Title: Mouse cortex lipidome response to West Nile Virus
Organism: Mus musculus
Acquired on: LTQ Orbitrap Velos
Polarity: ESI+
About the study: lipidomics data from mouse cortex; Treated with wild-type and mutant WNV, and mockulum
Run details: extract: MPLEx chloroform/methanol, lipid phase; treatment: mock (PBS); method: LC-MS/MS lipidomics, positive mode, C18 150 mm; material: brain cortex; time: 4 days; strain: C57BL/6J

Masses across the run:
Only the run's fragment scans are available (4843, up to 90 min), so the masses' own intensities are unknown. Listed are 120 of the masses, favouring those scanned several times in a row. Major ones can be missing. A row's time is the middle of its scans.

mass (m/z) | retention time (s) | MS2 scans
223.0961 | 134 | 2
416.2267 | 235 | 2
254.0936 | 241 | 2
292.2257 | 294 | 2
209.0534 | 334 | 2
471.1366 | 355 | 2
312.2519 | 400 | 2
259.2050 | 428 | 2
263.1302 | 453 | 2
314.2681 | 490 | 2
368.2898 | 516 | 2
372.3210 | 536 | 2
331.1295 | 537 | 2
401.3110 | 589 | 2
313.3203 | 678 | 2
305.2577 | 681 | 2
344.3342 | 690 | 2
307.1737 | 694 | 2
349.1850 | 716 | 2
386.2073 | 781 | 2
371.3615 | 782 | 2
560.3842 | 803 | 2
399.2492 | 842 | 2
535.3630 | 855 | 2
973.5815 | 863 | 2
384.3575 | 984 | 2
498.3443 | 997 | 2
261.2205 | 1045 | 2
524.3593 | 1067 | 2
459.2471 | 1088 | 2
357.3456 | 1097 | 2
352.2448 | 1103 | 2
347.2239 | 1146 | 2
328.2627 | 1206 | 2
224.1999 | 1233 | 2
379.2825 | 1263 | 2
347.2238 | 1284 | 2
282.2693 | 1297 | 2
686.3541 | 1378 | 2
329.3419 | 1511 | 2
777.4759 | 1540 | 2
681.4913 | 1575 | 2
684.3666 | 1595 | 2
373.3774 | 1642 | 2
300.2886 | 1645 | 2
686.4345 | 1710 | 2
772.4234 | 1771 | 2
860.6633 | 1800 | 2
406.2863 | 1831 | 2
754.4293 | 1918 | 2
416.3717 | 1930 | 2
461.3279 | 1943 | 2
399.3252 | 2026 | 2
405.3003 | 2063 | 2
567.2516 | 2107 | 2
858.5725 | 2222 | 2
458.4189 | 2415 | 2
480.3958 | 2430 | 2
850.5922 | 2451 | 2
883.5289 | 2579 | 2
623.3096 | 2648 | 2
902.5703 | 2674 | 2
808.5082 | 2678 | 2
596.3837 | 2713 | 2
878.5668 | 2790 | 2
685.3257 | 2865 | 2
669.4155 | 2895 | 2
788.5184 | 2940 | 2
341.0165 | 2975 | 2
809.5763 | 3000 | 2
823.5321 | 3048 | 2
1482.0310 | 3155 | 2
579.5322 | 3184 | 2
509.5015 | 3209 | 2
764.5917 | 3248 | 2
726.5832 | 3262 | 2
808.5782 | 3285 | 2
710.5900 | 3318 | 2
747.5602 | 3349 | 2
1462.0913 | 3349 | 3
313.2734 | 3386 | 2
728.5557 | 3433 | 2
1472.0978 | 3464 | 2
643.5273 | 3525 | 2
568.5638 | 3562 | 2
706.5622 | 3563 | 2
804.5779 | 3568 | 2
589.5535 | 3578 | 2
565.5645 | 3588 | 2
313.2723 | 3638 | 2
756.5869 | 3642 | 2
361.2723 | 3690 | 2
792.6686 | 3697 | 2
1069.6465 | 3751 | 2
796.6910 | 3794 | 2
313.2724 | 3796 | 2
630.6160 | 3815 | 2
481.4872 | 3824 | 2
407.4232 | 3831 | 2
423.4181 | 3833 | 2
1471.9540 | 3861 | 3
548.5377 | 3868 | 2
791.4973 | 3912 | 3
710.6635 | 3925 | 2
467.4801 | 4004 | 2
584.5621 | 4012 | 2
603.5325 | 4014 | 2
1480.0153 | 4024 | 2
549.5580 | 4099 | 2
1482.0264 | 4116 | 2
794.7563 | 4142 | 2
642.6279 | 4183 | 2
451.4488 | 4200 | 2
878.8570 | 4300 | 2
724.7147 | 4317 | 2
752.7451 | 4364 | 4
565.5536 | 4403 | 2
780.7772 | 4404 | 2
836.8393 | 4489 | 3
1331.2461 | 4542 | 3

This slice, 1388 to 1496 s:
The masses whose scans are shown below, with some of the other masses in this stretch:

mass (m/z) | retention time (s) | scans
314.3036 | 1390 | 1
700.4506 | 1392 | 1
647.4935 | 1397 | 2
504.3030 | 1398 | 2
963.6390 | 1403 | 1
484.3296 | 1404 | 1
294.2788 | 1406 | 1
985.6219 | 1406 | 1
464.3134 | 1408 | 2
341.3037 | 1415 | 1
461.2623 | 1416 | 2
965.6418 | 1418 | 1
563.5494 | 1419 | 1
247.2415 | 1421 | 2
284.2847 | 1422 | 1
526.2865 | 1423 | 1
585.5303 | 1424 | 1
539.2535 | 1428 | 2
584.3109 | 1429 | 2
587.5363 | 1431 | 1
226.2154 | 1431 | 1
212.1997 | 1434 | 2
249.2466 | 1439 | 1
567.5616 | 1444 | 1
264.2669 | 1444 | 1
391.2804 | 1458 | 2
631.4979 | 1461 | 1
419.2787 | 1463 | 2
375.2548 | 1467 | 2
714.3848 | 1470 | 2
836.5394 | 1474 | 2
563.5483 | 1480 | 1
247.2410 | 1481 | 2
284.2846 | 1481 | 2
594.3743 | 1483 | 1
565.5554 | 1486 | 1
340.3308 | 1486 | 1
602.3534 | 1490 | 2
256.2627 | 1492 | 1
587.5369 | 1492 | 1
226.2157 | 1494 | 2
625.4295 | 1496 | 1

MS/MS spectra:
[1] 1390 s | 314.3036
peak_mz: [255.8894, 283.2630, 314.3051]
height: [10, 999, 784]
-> Composition C19H40NO2+; not identified further.
Peak assignments: 283.2630 C18H35O2+ loss of CH5N; 314.3051 C19H40NO2+ precursor

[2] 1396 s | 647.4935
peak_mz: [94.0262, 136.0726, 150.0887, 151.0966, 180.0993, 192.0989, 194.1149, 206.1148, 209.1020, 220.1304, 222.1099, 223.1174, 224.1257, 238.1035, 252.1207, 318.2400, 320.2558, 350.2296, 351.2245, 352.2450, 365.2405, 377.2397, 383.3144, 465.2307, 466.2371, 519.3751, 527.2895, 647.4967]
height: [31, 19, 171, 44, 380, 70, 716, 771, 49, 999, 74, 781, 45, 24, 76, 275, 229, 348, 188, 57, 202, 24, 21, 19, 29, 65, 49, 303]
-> Best ion formula, uncertain: C36H68N2NaO6+.
Peak assignments: 150.0887 C7H13NNaO+; 151.0966 C6H15O4+; 180.0993 C8H15NNaO2+; 192.0989 C9H15NNaO2+; 194.1149 C9H17NNaO2+; 206.1148 C10H17NNaO2+; 209.1020 C8H17O6+; 220.1304 C11H19NNaO2+; 222.1099 C10H17NNaO3+; 223.1174 C9H19O6+; 224.1257 C10H19NNaO3+; 252.1207 C11H19NNaO4+; 318.2400 C18H33NNaO2+; 320.2558 C18H35NNaO2+; 350.2296 C18H33NNaO4+; 351.2245 C17H32N2NaO4+; 352.2450 C18H35NNaO4+; 365.2405 C18H34N2NaO4+; 519.3751 C28H52N2NaO5+ loss of C8H16O; 647.4967 C36H68N2NaO6+ precursor

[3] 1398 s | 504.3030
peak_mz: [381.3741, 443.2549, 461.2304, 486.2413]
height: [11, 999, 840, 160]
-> Best ion formula, uncertain: C23H48NNaO7P+. A better scan would help confirm this. Much of the strong signal is not assigned to this ion.

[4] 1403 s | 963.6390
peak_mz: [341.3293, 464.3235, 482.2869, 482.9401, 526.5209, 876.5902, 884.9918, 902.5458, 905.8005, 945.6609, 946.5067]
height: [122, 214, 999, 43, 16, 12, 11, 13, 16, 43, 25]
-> Composition C46H97N2O14P2+; not identified further. Another ion of the same compound would help confirm this.
Peak assignments: 482.2869 C22H45NO8P+

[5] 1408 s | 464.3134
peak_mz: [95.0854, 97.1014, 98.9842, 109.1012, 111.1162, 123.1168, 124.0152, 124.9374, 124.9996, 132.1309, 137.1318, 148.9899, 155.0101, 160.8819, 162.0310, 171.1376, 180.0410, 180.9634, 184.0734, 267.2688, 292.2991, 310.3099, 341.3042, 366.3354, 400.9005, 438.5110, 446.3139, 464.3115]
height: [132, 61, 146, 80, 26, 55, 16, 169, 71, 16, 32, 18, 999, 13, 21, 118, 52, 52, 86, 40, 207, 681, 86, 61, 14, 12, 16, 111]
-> Ion C23H47NO6P+, likely [M+H]+ of C23H46NO6P; structure open. Class: Glycerophospholipids.
Peak assignments: 95.0854 C7H11+; 97.1014 C7H13+; 98.9842 H4O4P+; 109.1012 C8H13+; 123.1168 C9H15+; 124.9996 C2H6O4P+; 155.0101 C3H8O5P+; 171.1376 C10H19O2+; 180.0410 C5H11NO4P+; 184.0734 C5H15NO4P+; 267.2688 C18H35O+ loss of C5H12NO5P; 292.2991 C20H38N+ loss of C3H9O6P; 310.3099 C20H40NO+ loss of C3H7O5P; 341.3042 C21H41O3+ loss of C2H6NO3P; 366.3354 C23H44NO2+ loss of H3PO4; 464.3115 C23H47NO6P+ precursor

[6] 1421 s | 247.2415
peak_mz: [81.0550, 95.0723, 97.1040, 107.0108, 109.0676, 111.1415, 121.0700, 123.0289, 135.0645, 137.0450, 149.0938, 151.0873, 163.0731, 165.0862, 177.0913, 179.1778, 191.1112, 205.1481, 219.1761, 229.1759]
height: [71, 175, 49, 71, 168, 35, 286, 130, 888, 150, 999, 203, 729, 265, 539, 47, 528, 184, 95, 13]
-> Composition C18H31+; not identified further. A better scan would help confirm this. Much of the strong signal is not assigned to this ion.

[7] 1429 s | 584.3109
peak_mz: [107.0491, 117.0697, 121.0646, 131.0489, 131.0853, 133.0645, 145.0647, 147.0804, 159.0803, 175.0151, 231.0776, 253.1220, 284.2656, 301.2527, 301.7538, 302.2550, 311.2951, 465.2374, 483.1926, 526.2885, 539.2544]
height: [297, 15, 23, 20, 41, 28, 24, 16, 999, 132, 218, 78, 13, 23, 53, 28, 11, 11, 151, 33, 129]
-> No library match. No confident formula. Precursor loses C2H7N to 539.2544. Low-mass fragments fit 107.0491 C7H7O+.

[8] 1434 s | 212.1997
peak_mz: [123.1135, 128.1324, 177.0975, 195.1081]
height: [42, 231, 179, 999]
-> Best ion formula, uncertain: C13H26NO+. Much of the strong signal is not assigned to this ion.

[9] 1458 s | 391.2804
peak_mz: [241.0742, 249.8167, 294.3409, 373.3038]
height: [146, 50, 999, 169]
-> Best ion formula, uncertain: C22H40NaO4+. Much of the strong signal is not assigned to this ion.

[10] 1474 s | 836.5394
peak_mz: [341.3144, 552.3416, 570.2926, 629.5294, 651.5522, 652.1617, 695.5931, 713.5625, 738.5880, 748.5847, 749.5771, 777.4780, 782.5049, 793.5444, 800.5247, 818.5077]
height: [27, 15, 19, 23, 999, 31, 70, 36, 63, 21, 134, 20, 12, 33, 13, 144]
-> Composition C46H79NO10P+; not identified further. Class: Glycerophospholipids. A better scan would help confirm this.
Peak assignments: 651.5522 C40H75O6+ loss of C6H4NO4P; 818.5077 C46H75O10P+•

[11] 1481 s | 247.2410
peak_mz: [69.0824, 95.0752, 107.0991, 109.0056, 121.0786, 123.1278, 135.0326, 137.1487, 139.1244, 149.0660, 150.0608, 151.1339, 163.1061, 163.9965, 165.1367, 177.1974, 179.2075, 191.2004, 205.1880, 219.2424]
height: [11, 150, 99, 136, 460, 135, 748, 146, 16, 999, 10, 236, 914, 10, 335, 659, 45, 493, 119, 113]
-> Composition C18H31+; not identified further. A better scan would help confirm this. Much of the strong signal is not assigned to this ion.

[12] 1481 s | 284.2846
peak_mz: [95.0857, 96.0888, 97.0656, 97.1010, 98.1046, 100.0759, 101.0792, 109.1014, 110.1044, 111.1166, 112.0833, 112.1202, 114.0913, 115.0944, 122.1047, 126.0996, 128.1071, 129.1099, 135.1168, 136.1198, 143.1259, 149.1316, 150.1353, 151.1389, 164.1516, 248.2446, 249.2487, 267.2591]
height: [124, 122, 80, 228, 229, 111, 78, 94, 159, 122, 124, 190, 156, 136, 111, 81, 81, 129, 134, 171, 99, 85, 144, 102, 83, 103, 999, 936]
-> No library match. No confident formula. Precursor loses NH3 to 267.2591, H2O + NH3 to 249.2487.

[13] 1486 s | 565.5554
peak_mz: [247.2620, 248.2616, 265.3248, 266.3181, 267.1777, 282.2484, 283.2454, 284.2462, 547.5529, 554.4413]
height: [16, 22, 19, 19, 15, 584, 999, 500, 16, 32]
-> Best ion formula, uncertain: C36H71N2O2+. The selected precursor is its M+2 isotope peak.

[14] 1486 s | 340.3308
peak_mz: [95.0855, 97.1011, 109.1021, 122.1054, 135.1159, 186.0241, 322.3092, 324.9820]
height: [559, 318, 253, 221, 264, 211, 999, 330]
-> Composition C20H42N3O+; not identified further.

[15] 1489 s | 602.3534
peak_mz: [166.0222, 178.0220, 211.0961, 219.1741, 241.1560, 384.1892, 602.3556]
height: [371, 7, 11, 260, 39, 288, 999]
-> [M+Na]+ of C34H49N3O5, probably Cn1c(=O)n(Cc2cc(C(C)(C)C)c(O)c(C(C)(C)C)c2)c(=O)n(Cc2cc(C(C)(C)C)c(O)c(C(C)(C)C)c2)c1=O. Class: Benzene and substituted derivatives.
Chance of each structure for C34H49N3O5 [M+Na]+: Cn1c(=O)n(Cc2cc(C(C)(C)C)c(O)c(C(C)(C)C)c2)c(=O)n(Cc2cc(C(C)(C)C)c(O)c(C(C)(C)C)c2)c1=O (77%); something else (23%)
Peak assignments: 166.0222 C4H5N3NaO3+; 219.1741 C15H23O+ from *Cc1cc(C(C)(C)C)c(O)c(C(C)(C)C)c1; 241.1560 C15H22NaO+; 384.1892 C19H27N3NaO4+; 602.3556 C34H49N3NaO5+ precursor

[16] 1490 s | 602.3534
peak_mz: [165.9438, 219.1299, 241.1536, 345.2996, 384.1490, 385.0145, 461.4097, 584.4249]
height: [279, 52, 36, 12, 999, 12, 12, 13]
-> Composition C34H49N3NaO5+; not identified further. A better scan would help confirm this.

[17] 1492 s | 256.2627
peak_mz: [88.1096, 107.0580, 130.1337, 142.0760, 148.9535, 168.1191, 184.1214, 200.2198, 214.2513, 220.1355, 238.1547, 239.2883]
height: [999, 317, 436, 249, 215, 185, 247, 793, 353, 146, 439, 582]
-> Best ion formula, uncertain: C16H34NO+. A better scan would help confirm this.

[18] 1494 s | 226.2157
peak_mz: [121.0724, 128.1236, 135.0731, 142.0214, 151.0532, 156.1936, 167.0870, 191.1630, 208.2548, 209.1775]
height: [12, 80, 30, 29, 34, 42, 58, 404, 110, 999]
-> Best ion formula, uncertain: C14H28NO+.

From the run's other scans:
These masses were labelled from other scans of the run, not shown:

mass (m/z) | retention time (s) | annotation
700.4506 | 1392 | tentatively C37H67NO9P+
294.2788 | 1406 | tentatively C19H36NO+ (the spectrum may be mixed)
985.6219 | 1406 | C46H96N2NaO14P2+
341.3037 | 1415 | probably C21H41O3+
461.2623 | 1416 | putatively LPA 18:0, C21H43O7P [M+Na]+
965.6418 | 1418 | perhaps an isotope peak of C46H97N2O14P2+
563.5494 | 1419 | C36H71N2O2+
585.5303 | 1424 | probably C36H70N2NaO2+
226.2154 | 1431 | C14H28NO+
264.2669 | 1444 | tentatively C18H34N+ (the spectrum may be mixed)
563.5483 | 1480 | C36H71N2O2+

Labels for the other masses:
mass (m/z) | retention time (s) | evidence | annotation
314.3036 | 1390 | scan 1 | C19H40NO2+
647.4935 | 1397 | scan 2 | tentatively C36H68N2NaO6+
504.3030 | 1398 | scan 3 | tentatively C23H48NNaO7P+ (the spectrum may be mixed)
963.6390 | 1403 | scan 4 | probably C46H97N2O14P2+
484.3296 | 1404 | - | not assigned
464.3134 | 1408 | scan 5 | probably C23H46NO6P [M+H]+
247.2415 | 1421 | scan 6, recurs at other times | probably C18H31+ (the spectrum may be mixed) (perhaps background, or a peak's tail)
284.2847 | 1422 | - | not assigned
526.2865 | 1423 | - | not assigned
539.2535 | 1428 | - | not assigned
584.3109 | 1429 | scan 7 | not assigned
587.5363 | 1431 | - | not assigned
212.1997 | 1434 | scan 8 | tentatively C13H26NO+ (the spectrum may be mixed)
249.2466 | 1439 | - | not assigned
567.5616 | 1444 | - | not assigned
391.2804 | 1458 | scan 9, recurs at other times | tentatively C22H40NaO4+ (the spectrum may be mixed) (perhaps background, or a peak's tail)
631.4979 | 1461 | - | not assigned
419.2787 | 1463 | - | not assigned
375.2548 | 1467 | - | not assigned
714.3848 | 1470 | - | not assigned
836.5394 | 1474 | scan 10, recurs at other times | probably C46H79NO10P+ (perhaps background, or a peak's tail)
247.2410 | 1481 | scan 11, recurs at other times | probably C18H31+ (the spectrum may be mixed) (perhaps background, or a peak's tail)
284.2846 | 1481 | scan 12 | not assigned
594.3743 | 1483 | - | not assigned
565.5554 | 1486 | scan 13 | perhaps an isotope peak of C36H71N2O2+
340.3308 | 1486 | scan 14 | probably C20H42N3O+
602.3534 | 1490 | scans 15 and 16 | likely Cn1c(=O)n(Cc2cc(C(C)(C)C)c(O)c(C(C)(C)C)c2)c(=O)n(Cc2cc(C(C)(C)C)c(O)c(C(C)(C)C)c2)c1=O, C34H49N3O5 [M+Na]+, usually a lab contaminant
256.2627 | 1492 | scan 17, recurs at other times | tentatively C16H34NO+ (perhaps background, or a peak's tail)
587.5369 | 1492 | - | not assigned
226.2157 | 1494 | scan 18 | tentatively C14H28NO+
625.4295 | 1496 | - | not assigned